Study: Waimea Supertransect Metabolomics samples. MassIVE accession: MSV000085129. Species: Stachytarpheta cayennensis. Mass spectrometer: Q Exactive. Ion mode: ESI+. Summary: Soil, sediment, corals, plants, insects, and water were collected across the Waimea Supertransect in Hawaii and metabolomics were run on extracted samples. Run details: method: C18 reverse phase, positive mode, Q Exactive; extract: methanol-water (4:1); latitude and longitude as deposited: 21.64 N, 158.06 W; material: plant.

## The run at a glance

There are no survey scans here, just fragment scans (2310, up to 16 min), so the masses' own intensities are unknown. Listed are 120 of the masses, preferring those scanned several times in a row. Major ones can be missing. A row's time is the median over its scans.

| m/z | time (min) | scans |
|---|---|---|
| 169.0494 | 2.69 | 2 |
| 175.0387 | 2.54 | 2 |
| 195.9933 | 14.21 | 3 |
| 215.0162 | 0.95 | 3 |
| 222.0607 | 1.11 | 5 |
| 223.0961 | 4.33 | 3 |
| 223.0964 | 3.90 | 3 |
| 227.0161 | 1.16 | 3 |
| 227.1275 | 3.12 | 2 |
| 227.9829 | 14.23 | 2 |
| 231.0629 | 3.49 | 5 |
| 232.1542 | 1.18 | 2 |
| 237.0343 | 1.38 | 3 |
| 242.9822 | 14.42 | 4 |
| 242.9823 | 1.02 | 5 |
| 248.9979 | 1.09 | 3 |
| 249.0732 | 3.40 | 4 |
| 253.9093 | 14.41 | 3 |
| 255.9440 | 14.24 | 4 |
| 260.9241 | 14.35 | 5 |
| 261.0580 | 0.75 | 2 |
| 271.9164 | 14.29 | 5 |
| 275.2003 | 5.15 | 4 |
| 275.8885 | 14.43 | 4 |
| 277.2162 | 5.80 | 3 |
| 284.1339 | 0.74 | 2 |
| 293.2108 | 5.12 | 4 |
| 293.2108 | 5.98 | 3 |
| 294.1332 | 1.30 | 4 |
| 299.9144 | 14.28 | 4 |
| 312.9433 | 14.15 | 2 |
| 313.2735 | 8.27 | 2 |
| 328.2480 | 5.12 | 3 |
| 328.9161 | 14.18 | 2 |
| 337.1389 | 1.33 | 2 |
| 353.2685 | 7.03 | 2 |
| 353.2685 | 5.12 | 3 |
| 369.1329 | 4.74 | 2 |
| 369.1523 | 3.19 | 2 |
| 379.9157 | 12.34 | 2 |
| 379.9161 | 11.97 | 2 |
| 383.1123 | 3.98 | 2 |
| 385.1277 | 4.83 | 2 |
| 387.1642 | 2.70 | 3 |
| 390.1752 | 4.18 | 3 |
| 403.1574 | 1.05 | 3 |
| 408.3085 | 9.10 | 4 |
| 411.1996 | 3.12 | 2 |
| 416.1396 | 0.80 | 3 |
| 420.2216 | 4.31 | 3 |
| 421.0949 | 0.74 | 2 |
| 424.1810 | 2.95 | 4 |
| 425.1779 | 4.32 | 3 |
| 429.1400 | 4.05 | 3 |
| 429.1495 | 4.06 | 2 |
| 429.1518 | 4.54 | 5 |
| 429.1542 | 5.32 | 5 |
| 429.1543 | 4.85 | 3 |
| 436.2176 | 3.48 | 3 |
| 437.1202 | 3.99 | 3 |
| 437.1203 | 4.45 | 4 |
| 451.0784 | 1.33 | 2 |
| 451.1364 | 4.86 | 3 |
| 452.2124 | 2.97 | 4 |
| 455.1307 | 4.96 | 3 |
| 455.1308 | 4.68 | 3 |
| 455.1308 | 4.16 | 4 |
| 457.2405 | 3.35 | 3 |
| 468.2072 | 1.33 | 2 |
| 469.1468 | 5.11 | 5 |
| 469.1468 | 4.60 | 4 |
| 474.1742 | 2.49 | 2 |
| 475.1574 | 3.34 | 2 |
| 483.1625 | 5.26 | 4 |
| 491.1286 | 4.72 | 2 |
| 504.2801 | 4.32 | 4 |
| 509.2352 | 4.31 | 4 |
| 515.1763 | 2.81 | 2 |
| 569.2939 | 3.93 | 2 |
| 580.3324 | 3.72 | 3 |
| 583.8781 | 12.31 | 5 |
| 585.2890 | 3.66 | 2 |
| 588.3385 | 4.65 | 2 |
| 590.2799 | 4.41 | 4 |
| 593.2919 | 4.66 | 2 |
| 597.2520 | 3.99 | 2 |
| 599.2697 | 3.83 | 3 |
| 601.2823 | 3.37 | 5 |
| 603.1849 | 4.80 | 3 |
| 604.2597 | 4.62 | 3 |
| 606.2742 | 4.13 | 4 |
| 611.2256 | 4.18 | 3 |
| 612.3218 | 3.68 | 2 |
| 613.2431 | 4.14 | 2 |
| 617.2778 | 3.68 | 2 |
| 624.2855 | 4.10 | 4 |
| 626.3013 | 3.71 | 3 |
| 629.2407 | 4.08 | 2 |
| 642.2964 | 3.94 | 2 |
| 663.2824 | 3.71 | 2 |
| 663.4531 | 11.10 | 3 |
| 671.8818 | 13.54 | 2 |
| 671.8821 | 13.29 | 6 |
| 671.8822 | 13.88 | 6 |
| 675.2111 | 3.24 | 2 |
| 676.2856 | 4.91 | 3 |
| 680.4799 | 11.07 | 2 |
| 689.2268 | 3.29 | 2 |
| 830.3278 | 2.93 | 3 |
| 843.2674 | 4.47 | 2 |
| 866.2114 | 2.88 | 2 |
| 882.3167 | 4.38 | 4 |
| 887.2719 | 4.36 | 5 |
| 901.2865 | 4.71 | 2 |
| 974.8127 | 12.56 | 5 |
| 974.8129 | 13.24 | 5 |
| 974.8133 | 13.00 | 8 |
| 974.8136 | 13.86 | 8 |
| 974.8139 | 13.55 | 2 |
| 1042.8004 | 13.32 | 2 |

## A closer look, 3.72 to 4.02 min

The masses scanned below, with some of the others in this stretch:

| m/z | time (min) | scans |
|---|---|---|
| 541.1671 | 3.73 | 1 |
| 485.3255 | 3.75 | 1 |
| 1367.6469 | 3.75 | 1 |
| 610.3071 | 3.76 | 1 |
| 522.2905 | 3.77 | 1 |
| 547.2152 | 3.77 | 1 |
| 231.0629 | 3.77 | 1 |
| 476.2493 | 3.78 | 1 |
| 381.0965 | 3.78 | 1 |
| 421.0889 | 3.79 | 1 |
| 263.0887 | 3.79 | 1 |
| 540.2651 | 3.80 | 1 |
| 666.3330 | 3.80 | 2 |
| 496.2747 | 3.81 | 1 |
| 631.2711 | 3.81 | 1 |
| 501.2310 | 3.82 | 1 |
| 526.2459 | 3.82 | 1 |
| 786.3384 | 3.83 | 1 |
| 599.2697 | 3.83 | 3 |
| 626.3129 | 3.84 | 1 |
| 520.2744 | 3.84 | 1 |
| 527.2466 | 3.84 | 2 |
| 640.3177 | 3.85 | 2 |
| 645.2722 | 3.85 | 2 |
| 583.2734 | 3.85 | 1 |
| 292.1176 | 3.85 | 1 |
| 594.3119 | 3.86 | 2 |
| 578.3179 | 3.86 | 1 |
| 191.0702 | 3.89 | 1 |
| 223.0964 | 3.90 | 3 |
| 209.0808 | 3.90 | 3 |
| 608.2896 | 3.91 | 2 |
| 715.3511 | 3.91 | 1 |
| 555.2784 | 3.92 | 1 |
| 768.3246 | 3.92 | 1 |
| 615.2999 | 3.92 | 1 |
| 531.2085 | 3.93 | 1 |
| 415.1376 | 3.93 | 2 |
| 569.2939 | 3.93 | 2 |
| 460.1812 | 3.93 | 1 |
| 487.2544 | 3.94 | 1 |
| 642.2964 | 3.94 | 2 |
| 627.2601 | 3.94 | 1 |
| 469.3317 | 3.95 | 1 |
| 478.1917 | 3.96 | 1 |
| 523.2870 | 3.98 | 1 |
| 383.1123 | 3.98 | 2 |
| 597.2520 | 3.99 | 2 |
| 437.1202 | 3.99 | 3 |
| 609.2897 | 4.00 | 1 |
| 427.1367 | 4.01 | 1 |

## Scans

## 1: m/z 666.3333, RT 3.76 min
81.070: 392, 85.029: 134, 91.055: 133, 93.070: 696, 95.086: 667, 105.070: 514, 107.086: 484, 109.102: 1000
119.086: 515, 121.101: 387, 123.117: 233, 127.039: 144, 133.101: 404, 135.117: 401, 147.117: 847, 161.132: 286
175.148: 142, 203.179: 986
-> C30H52NO15+; most likely C30H48O15 as [M+NH4]+. No structure assigned.
Peaks: 203.179 C15H23+; 175.148 C13H19+; 161.132 C12H17+; 147.117 C11H15+; 135.117 C10H15+; 133.101 C10H13+; 127.039 C6H7O3+; 123.117 C9H15+; 121.101 C9H13+; 119.086 C9H11+; 109.102 C8H13+; 107.086 C8H11+; 105.070 C8H9+; 95.086 C7H11+; 93.070 C7H9+; 91.055 C7H7+; 85.029 C4H5O2+; 81.070 C6H9+

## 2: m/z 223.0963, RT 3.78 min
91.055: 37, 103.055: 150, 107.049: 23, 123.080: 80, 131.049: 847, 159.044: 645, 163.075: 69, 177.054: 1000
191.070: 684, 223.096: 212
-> C12H15O4+; most likely C12H14O4 as [M+H]+. No structure assigned.
Possible structures for C12H14O4 [M+H]+ (probability): dimethyl 2-benzylpropanedioate, COC(=O)C(Cc1ccccc1)C(=O)OC, p=0.06; dimethyl 3,3a,6,6a-tetrahydropentalene-1,4-dicarboxylate, COC(=O)C1=CCC2C(C(=O)OC)=CCC12, p=0.04; other, p=0.90
Peaks: 223.096 precursor; 191.070 C11H11O3+; 177.054 C10H9O3+; 163.075 C10H11O2+; 159.044 C10H7O2+; 131.049 C9H7O+; 123.080 C8H11O+; 103.055 C8H7+

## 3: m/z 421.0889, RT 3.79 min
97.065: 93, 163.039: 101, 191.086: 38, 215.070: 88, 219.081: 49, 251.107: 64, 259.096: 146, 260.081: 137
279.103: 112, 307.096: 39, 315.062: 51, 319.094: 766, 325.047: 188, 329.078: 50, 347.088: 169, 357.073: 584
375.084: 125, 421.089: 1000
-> Ion formula probably C21H18NaO8+.
Peaks: 421.089 precursor; 375.084 C20H16NaO6+; 357.073 C20H14NaO5+; 329.078 C19H14NaO4+; 319.094 C18H16NaO4+; 315.062 C18H12NaO4+; 307.096 C19H15O4+; 279.103 C18H15O3+; 260.081 C16H13NaO2+•; 259.096 C15H15O4+; 251.107 C17H15O2+; 219.081 C16H11O+; 215.070 C13H11O3+; 191.086 C15H11+; 163.039 C9H7O3+; 97.065 C6H9O+

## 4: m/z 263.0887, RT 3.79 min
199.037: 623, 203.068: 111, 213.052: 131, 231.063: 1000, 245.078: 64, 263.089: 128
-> Ion formula probably C12H16NaO5+. May be an in-source fragment.
Peaks: 263.089 precursor; 245.078 C12H14NaO4+; 231.063 C11H12NaO4+; 203.068 C10H12NaO3+

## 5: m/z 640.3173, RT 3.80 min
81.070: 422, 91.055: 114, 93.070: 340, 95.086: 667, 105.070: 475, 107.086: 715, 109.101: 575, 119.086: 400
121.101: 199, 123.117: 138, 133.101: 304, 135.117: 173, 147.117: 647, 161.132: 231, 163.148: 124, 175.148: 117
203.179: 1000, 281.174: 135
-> C28H50NO15+; most likely C28H46O15 as [M+NH4]+. No structure assigned. Another ion of the same compound would help confirm this.
Peaks: 281.174 C16H25O4+; 203.179 C15H23+; 175.148 C13H19+; 163.148 C12H19+; 161.132 C12H17+; 147.117 C11H15+; 135.117 C10H15+; 133.101 C10H13+; 123.117 C9H15+; 121.101 C9H13+; 119.086 C9H11+; 109.101 C8H13+; 107.086 C8H11+; 105.070 C8H9+; 95.086 C7H11+; 93.070 C7H9+; 91.055 C7H7+; 81.070 C6H9+

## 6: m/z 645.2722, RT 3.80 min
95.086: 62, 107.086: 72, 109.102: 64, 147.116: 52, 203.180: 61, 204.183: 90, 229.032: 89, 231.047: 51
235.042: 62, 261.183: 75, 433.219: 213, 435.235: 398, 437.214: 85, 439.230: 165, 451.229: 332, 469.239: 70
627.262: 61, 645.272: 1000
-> Comes out with scan 5, and the two masses fit one molecule, C28H46O15, as [M+NH4]+ there and [M+Na]+ here. So this ion is probably C28H46NaO15+.
Peaks: 645.272 precursor; 627.262 C28H44NaO14+; 451.229 C22H36NaO8+; 439.230 C21H36NaO8+; 437.214 C21H34NaO8+; 435.235 C22H36NaO7+; 433.219 C22H34NaO7+; 261.183 C15H26NaO2+; 235.042 C6H12NaO8+; 231.047 C7H12NaO7+; 229.032 C7H10NaO7+; 203.180 C15H23+; 147.116 C11H15+; 109.102 C8H13+; 107.086 C8H11+; 95.086 C7H11+

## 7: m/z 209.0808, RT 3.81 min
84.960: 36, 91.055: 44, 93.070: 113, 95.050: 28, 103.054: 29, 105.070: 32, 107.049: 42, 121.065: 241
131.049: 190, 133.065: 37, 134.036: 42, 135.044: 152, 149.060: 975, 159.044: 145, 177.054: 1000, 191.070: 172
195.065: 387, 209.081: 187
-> The ion is C11H13O4+.
Peaks: 209.081 precursor; 195.065 C10H11O4+; 191.070 C11H11O3+; 177.054 C10H9O3+; 159.044 C10H7O2+; 149.060 C9H9O2+; 135.044 C8H7O2+; 131.049 C9H7O+; 121.065 C8H9O+; 107.049 C7H7O+; 93.070 C7H9+; 91.055 C7H7+

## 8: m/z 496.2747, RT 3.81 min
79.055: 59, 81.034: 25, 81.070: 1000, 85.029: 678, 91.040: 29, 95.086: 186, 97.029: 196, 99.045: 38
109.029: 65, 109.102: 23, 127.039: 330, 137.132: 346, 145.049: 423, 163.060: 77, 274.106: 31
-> [M+NH4]+ of C22H38O11; a weak lead is Jasminoside N, CC(C)=CCCC(C)=CCOC1OC(COC2OC(CO)C(O)C(O)C2O)C(O)C(O)C1O or something close to it.
Possible structures for C22H38O11 [M+NH4]+ (probability): Jasminoside N, CC(C)=CCCC(C)=CCOC1OC(COC2OC(CO)C(O)C(O)C2O)C(O)C(O)C1O, p=0.12; C=CC(C)(CCC=C(C)C)OC1OC(CO)C(OC2OC(CO)C(O)C(O)C2O)C(O)C1O, p=0.09; CC(C)=CCCC(C)=CCOC1OC(CO)C(OC2OC(CO)C(O)C(O)C2O)C(O)C1O, p=0.06; C=CC(C)(CCC=C(C)C)OC1OC(COC2OC(CO)C(O)C(O)C2O)C(O)C(O)C1O (in silico), p=0.03; other, p=0.70
Peaks: 163.060 C6H11O5+; 145.049 C6H9O4+; 137.132 C10H17+; 127.039 C6H7O3+; 109.029 C6H5O2+; 97.029 C5H5O2+; 95.086 C7H11+; 85.029 C4H5O2+; 81.070 C6H9+; 79.055 C6H7+

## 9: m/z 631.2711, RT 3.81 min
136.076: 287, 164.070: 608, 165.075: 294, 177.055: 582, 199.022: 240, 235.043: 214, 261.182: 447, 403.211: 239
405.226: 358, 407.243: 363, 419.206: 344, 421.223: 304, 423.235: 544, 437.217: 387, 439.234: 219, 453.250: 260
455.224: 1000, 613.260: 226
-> Formula: undetermined. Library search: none.

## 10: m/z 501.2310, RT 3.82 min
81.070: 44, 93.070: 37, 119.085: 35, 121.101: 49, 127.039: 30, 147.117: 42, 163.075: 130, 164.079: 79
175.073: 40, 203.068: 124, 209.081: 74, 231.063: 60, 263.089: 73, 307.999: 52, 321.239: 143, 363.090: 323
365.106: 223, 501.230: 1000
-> Appears at about the same time as scan 8, and together they fit one molecule, C22H38O11, as [M+NH4]+ there and [M+Na]+ here. The ion is then C22H38NaO11+.
Possible structures for C22H38O11 [M+Na]+ (probability): Jasminoside N, CC(C)=CCCC(C)=CCOC1OC(COC2OC(CO)C(O)C(O)C2O)C(O)C(O)C1O, p=0.08; CC(C)=CCCC(C)=CCOC1OC(CO)C(OC2OC(CO)C(O)C(O)C2O)C(O)C1O, p=0.05; other, p=0.87
Peaks: 501.230 precursor; 365.106 C12H22NaO11+; 363.090 C12H20NaO11+; 321.239 C18H34NaO3+; 263.089 C12H16NaO5+; 209.081 C11H13O4+; 203.068 C10H12NaO3+; 175.073 C9H12NaO2+; 163.075 C10H11O2+; 147.117 C11H15+; 127.039 C6H7O3+; 121.101 C9H13+; 119.085 C9H11+; 93.070 C7H9+; 81.070 C6H9+

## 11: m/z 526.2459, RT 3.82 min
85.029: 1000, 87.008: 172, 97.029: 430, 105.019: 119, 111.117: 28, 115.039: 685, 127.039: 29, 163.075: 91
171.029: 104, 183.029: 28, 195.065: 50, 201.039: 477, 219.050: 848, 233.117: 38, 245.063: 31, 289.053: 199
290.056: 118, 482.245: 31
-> Formula candidates: C26H40NO8S+, score 0.76. Under C26H40NO8S+: fragments: 289.053 C15H13O4S+, 219.050 C8H11O7+, 201.039 C8H9O6+, 195.065 C10H11O4+, 171.029 C7H7O5+, 163.075 C10H11O2+, 115.039 C5H7O3+, 105.019 C3H5O4+, 97.029 C5H5O2+, 87.008 C3H3O3+, 85.029 C4H5O2+. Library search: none.

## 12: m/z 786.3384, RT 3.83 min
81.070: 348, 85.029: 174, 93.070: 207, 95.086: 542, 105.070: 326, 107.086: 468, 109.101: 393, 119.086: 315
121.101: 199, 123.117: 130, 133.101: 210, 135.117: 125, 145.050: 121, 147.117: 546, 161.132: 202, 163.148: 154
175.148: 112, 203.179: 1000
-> By mass alone: 163.148 C12H19+, 161.132 C12H17+, 147.117 C11H15+, 145.050 C6H9O4+, 135.117 C10H15+, 133.101 C10H13+, 123.117 C9H15+, 121.101 C9H13+, 119.086 C9H11+, 109.101 C8H13+, 107.086 C8H11+, 105.070 C8H9+, 95.086 C7H11+, 93.070 C7H9+, 85.029 C4H5O2+, 81.070 C6H9+. Formula: undetermined. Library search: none.

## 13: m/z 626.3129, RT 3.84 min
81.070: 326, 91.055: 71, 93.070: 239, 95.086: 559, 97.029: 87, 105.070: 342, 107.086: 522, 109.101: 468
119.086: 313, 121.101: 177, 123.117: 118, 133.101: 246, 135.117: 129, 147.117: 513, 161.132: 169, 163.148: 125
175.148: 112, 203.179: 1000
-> By mass alone: 163.148 C12H19+, 161.132 C12H17+, 147.117 C11H15+, 135.117 C10H15+, 133.101 C10H13+, 123.117 C9H15+, 121.101 C9H13+, 119.086 C9H11+, 109.101 C8H13+, 107.086 C8H11+, 105.070 C8H9+, 97.029 C5H5O2+, 95.086 C7H11+, 93.070 C7H9+, 91.055 C7H7+. Formula candidates: C26H48N3O14+, score 0.13. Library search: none.

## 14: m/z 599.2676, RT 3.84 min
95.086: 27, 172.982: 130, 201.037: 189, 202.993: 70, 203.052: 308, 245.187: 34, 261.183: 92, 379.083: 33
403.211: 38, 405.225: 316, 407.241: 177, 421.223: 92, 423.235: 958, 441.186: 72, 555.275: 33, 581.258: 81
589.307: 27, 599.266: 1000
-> C27H44NaO13+; most likely C27H44O13 as [M+Na]+. No structure assigned.
Peaks: 599.266 precursor; 581.258 C27H42NaO12+; 423.235 C21H36NaO7+; 421.223 C23H33O7+; 407.241 C21H36NaO6+; 405.225 C21H34NaO6+; 261.183 C15H26NaO2+; 203.052 C6H12NaO6+; 201.037 C6H10NaO6+

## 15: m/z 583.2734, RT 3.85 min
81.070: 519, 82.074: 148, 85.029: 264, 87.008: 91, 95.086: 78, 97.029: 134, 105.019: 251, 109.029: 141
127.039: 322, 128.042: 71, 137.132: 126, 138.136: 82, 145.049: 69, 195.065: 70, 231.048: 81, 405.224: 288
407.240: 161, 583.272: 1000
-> Ion formula probably C27H44NaO12+.
Peaks: 583.272 precursor; 407.240 C21H36NaO6+; 405.224 C21H34NaO6+; 231.048 C7H12NaO7+; 195.065 C10H11O4+; 145.049 C6H9O4+; 137.132 C10H17+; 127.039 C6H7O3+; 109.029 C6H5O2+; 105.019 C3H5O4+; 97.029 C5H5O2+; 95.086 C7H11+; 87.008 C3H3O3+; 85.029 C4H5O2+; 81.070 C6H9+

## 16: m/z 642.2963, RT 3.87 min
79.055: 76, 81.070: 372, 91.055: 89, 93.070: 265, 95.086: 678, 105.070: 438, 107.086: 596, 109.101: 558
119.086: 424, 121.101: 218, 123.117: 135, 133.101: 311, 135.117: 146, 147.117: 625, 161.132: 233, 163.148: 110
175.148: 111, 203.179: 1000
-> C27H48NO16+; most likely C27H44O16 as [M+NH4]+. No structure assigned.
Peaks: 203.179 C15H23+; 175.148 C13H19+; 163.148 C12H19+; 161.132 C12H17+; 147.117 C11H15+; 135.117 C10H15+; 133.101 C10H13+; 123.117 C9H15+; 121.101 C9H13+; 119.086 C9H11+; 109.101 C8H13+; 107.086 C8H11+; 105.070 C8H9+; 95.086 C7H11+; 93.070 C7H9+; 91.055 C7H7+; 81.070 C6H9+; 79.055 C6H7+

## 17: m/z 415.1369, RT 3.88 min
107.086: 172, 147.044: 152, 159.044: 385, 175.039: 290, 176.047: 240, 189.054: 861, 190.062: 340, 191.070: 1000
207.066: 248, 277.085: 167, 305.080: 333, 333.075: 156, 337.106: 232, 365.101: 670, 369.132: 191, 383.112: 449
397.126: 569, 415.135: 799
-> Precursor loses H2O to 397.126, CH4O to 383.112, CH2O2 to 369.132. By mass alone: 107.086 C8H11+. Formula: undetermined. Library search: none.

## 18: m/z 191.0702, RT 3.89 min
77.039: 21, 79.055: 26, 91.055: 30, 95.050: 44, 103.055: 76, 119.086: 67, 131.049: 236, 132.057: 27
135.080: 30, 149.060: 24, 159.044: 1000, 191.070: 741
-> The ion is C11H11O3+. May be an in-source fragment.
Peaks: 191.070 precursor; 159.044 C10H7O2+; 131.049 C9H7O+; 119.086 C9H11+; 103.055 C8H7+; 95.050 C6H7O+

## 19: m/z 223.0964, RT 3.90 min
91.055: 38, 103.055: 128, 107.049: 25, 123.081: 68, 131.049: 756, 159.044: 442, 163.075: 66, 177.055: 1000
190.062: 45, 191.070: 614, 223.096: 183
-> C12H15O4+; most likely C12H14O4 as [M+H]+. No structure assigned.
Possible structures for C12H14O4 [M+H]+ (probability): dimethyl 2-benzylpropanedioate, COC(=O)C(Cc1ccccc1)C(=O)OC, p=0.06; dimethyl 3,3a,6,6a-tetrahydropentalene-1,4-dicarboxylate, COC(=O)C1=CCC2C(C(=O)OC)=CCC12, p=0.04; other, p=0.90
Peaks: 223.096 precursor; 191.070 C11H11O3+; 177.055 C10H9O3+; 163.075 C10H11O2+; 159.044 C10H7O2+; 131.049 C9H7O+; 123.081 C8H11O+; 103.055 C8H7+

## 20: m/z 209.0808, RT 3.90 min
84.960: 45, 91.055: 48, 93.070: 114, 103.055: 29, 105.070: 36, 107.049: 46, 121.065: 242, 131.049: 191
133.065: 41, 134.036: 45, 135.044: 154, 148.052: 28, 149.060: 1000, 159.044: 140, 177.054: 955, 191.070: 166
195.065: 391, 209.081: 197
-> The ion is C11H13O4+.
Peaks: 209.081 precursor; 195.065 C10H11O4+; 191.070 C11H11O3+; 177.054 C10H9O3+; 159.044 C10H7O2+; 149.060 C9H9O2+; 135.044 C8H7O2+; 133.065 C9H9O+; 131.049 C9H7O+; 121.065 C8H9O+; 107.049 C7H7O+; 93.070 C7H9+; 91.055 C7H7+

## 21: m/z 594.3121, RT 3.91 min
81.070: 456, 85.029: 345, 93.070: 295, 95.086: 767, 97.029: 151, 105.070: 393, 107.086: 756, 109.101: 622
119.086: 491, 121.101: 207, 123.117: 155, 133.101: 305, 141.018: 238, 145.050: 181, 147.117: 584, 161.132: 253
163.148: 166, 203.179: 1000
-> Appears at about the same time as scan 14, and the two masses fit one molecule, C27H44O13, as [M+Na]+ there and [M+NH4]+ here. The ion is then C27H48NO13+.
Peaks: 203.179 C15H23+; 163.148 C12H19+; 161.132 C12H17+; 147.117 C11H15+; 145.050 C6H9O4+; 141.018 C6H5O4+; 133.101 C10H13+; 123.117 C9H15+; 121.101 C9H13+; 119.086 C9H11+; 109.101 C8H13+; 107.086 C8H11+; 105.070 C8H9+; 97.029 C5H5O2+; 95.086 C7H11+; 93.070 C7H9+; 85.029 C4H5O2+; 81.070 C6H9+

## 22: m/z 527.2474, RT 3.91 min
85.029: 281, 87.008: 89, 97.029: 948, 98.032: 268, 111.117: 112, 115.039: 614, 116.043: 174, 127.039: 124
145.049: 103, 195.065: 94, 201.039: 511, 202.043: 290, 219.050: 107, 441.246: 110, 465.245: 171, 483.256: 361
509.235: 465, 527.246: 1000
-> Ion formula probably C24H40NaO11+. This scan alone may not settle the call.
Peaks: 527.246 precursor; 509.235 C24H38NaO10+; 483.256 C23H40NaO9+; 465.245 C23H38NaO8+; 441.246 C21H38NaO8+; 219.050 C8H11O7+; 201.039 C8H9O6+; 195.065 C10H11O4+; 145.049 C6H9O4+; 127.039 C6H7O3+; 115.039 C5H7O3+; 111.117 C8H15+; 97.029 C5H5O2+; 87.008 C3H3O3+; 85.029 C4H5O2+

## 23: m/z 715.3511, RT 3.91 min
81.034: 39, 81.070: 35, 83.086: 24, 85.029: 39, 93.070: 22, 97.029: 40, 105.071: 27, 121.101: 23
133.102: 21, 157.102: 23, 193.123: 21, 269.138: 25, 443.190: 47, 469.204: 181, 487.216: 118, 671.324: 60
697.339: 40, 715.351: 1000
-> Ion formula probably C33H56NaO15+.
Peaks: 715.351 precursor; 697.339 C33H54NaO14+; 671.324 C31H52NaO14+; 487.216 C21H36NaO11+; 469.204 C21H34NaO10+; 269.138 C14H21O5+; 193.123 C12H17O2+; 157.102 C12H13+; 133.102 C10H13+; 121.101 C9H13+; 105.071 C8H9+; 97.029 C5H5O2+; 93.070 C7H9+; 85.029 C4H5O2+; 83.086 C6H11+; 81.070 C6H9+; 81.034 C5H5O+

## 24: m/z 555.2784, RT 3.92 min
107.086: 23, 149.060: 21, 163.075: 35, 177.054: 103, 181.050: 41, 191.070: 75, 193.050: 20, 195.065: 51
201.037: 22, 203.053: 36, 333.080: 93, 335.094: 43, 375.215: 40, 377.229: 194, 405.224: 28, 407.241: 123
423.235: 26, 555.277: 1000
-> Precursor loses C6H12O6 to 375.215. By mass alone: 107.086 C8H11+. Formula: undetermined. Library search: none.

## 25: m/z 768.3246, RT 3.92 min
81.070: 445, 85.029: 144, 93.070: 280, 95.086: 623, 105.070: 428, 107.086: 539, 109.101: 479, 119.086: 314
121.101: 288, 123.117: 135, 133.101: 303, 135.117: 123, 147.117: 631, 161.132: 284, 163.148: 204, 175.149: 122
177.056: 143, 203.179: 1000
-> By mass alone: 163.148 C12H19+, 161.132 C12H17+, 147.117 C11H15+, 133.101 C10H13+, 123.117 C9H15+, 121.101 C9H13+, 119.086 C9H11+, 109.101 C8H13+, 107.086 C8H11+, 105.070 C8H9+, 95.086 C7H11+, 93.070 C7H9+. Formula: undetermined. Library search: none.

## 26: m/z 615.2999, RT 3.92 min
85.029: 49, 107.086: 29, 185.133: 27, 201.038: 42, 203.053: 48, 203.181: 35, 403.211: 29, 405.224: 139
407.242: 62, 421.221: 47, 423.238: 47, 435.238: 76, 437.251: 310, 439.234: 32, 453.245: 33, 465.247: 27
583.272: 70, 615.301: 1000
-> Precursor loses C6H12O6 to 435.238. By mass alone: 107.086 C8H11+. Formula: undetermined. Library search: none.

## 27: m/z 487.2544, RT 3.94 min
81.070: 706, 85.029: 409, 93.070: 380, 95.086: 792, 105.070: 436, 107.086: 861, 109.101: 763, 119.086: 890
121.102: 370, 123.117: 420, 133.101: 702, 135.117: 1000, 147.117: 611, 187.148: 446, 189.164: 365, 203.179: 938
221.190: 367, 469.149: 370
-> Ion formula probably C24H39O10+. This scan alone may not settle the call.
Peaks: 221.190 C15H25O+; 203.179 C15H23+; 189.164 C14H21+; 187.148 C14H19+; 147.117 C11H15+; 135.117 C10H15+; 133.101 C10H13+; 123.117 C9H15+; 121.102 C9H13+; 119.086 C9H11+; 109.101 C8H13+; 107.086 C8H11+; 105.070 C8H9+; 95.086 C7H11+; 93.070 C7H9+; 85.029 C4H5O2+; 81.070 C6H9+

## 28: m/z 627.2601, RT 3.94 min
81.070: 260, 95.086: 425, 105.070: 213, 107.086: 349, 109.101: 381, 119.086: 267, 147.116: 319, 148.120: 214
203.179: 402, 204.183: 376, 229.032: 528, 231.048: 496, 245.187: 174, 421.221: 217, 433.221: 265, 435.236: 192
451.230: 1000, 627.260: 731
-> Precursor loses C6H8O6 to 451.230. By mass alone: 147.116 C11H15+, 119.086 C9H11+, 109.101 C8H13+, 107.086 C8H11+, 105.070 C8H9+, 95.086 C7H11+, 81.070 C6H9+. Formula: undetermined. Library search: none.

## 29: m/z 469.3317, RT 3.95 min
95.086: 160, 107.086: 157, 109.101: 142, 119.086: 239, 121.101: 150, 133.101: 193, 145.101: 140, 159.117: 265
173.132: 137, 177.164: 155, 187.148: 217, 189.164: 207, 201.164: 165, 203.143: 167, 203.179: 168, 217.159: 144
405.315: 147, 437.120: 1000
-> The ion is C30H45O4+.
Peaks: 405.315 C29H41O+; 217.159 C15H21O+; 203.179 C15H23+; 203.143 C14H19O+; 201.164 C15H21+; 189.164 C14H21+; 187.148 C14H19+; 177.164 C13H21+; 173.132 C13H17+; 159.117 C12H15+; 145.101 C11H13+; 133.101 C10H13+; 121.101 C9H13+; 119.086 C9H11+; 109.101 C8H13+; 107.086 C8H11+; 95.086 C7H11+

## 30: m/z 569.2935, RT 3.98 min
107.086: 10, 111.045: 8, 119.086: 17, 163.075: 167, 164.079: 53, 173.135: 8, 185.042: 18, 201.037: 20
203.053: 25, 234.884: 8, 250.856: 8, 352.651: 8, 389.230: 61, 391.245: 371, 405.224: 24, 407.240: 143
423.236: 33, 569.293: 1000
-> C27H46NaO11+; most likely C27H46O11 as [M+Na]+. No structure assigned.
Peaks: 569.293 precursor; 423.236 C21H36NaO7+; 407.240 C21H36NaO6+; 405.224 C21H34NaO6+; 391.245 C21H36NaO5+; 389.230 C21H34NaO5+; 203.053 C6H12NaO6+; 201.037 C6H10NaO6+; 185.042 C6H10NaO5+; 163.075 C10H11O2+; 119.086 C9H11+

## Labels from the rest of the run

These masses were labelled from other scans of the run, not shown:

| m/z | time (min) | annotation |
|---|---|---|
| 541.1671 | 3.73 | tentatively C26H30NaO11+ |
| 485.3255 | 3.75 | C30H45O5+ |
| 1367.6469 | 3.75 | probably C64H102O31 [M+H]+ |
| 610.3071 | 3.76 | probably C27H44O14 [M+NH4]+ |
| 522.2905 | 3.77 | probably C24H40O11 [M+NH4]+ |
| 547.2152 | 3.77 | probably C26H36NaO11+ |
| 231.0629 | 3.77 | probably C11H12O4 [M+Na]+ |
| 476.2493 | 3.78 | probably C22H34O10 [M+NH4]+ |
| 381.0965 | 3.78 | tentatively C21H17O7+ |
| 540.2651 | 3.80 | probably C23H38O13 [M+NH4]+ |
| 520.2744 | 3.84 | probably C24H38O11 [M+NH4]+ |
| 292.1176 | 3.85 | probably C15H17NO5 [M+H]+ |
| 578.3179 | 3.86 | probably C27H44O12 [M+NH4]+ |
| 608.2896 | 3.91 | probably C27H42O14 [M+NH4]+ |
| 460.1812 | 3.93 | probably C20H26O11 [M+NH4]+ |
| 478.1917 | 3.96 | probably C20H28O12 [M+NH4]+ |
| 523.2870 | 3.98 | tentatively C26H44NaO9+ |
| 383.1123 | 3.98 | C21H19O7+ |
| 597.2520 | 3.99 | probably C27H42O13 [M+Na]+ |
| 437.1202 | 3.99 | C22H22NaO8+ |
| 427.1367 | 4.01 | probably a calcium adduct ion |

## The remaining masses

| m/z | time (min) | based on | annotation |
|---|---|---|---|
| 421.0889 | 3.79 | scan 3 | tentatively C21H18NaO8+ |
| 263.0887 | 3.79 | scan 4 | tentatively C12H16NaO5+ |
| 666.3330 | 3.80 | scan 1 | probably C30H48O15 [M+NH4]+ |
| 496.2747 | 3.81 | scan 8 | tentatively Jasminoside N or an isomer, C22H38O11 [M+NH4]+ |
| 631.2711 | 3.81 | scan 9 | unassigned |
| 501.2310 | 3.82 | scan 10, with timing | probably [M+Na]+ of the molecule that gives 496.2747 (tentatively Jasminoside N or an isomer) |
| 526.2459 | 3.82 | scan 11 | unassigned |
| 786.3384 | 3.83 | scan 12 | unassigned |
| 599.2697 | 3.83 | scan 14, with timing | probably [M+Na]+ of the molecule that gives 594.3119 (C27H44O13) |
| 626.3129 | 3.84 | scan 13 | unassigned |
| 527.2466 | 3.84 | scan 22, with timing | probably [M+Na]+ of the molecule that gives 522.2905 (C24H40O11) |
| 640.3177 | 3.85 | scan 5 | probably C28H46O15 [M+NH4]+ |
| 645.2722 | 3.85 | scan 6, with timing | probably [M+Na]+ of the molecule that gives 640.3177 (C28H46O15) |
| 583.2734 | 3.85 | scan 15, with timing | probably [M+Na]+ of the molecule that gives 578.3179 (C27H44O12) |
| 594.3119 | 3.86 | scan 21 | probably C27H44O13 [M+NH4]+ |
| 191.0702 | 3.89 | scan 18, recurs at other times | C11H11O3+ (perhaps background, or a peak's tail) |
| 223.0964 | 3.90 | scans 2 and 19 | probably C12H14O4 [M+H]+ |
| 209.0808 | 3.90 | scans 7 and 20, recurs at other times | C11H13O4+ (perhaps background, or a peak's tail) |
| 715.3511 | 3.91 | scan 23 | tentatively C33H56NaO15+ |
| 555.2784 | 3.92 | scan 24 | unassigned |
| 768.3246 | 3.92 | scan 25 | unassigned |
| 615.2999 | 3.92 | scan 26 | unassigned |
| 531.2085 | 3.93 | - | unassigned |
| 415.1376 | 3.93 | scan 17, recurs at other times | unassigned (perhaps background, or a peak's tail) |
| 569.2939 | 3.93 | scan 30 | probably C27H46O11 [M+Na]+ |
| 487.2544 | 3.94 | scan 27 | tentatively C24H39O10+ |
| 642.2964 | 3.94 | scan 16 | probably C27H44O16 [M+NH4]+ |
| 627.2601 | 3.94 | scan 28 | unassigned |
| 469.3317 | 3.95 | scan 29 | C30H45O4+ |
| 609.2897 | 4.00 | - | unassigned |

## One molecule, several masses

- At 3.77 min, 2 masses probably come from one molecule, C24H40O11: 522.2905 [M+NH4]+ and 527.2466 [M+Na]+.
- At 3.81 min, 2 masses probably come from one molecule, tentatively Jasminoside N or an isomer (C22H38O11): 496.2747 [M+NH4]+ and 501.2310 [M+Na]+.
- At 3.85 min, 2 masses probably come from one molecule, C28H46O15: 640.3177 [M+NH4]+ and 645.2722 [M+Na]+.
- At 3.86 min, 2 masses probably come from one molecule, C27H44O13: 594.3119 [M+NH4]+ and 599.2697 [M+Na]+.
- At 3.86 min, 2 masses probably come from one molecule, C27H44O12: 578.3179 [M+NH4]+ and 583.2734 [M+Na]+.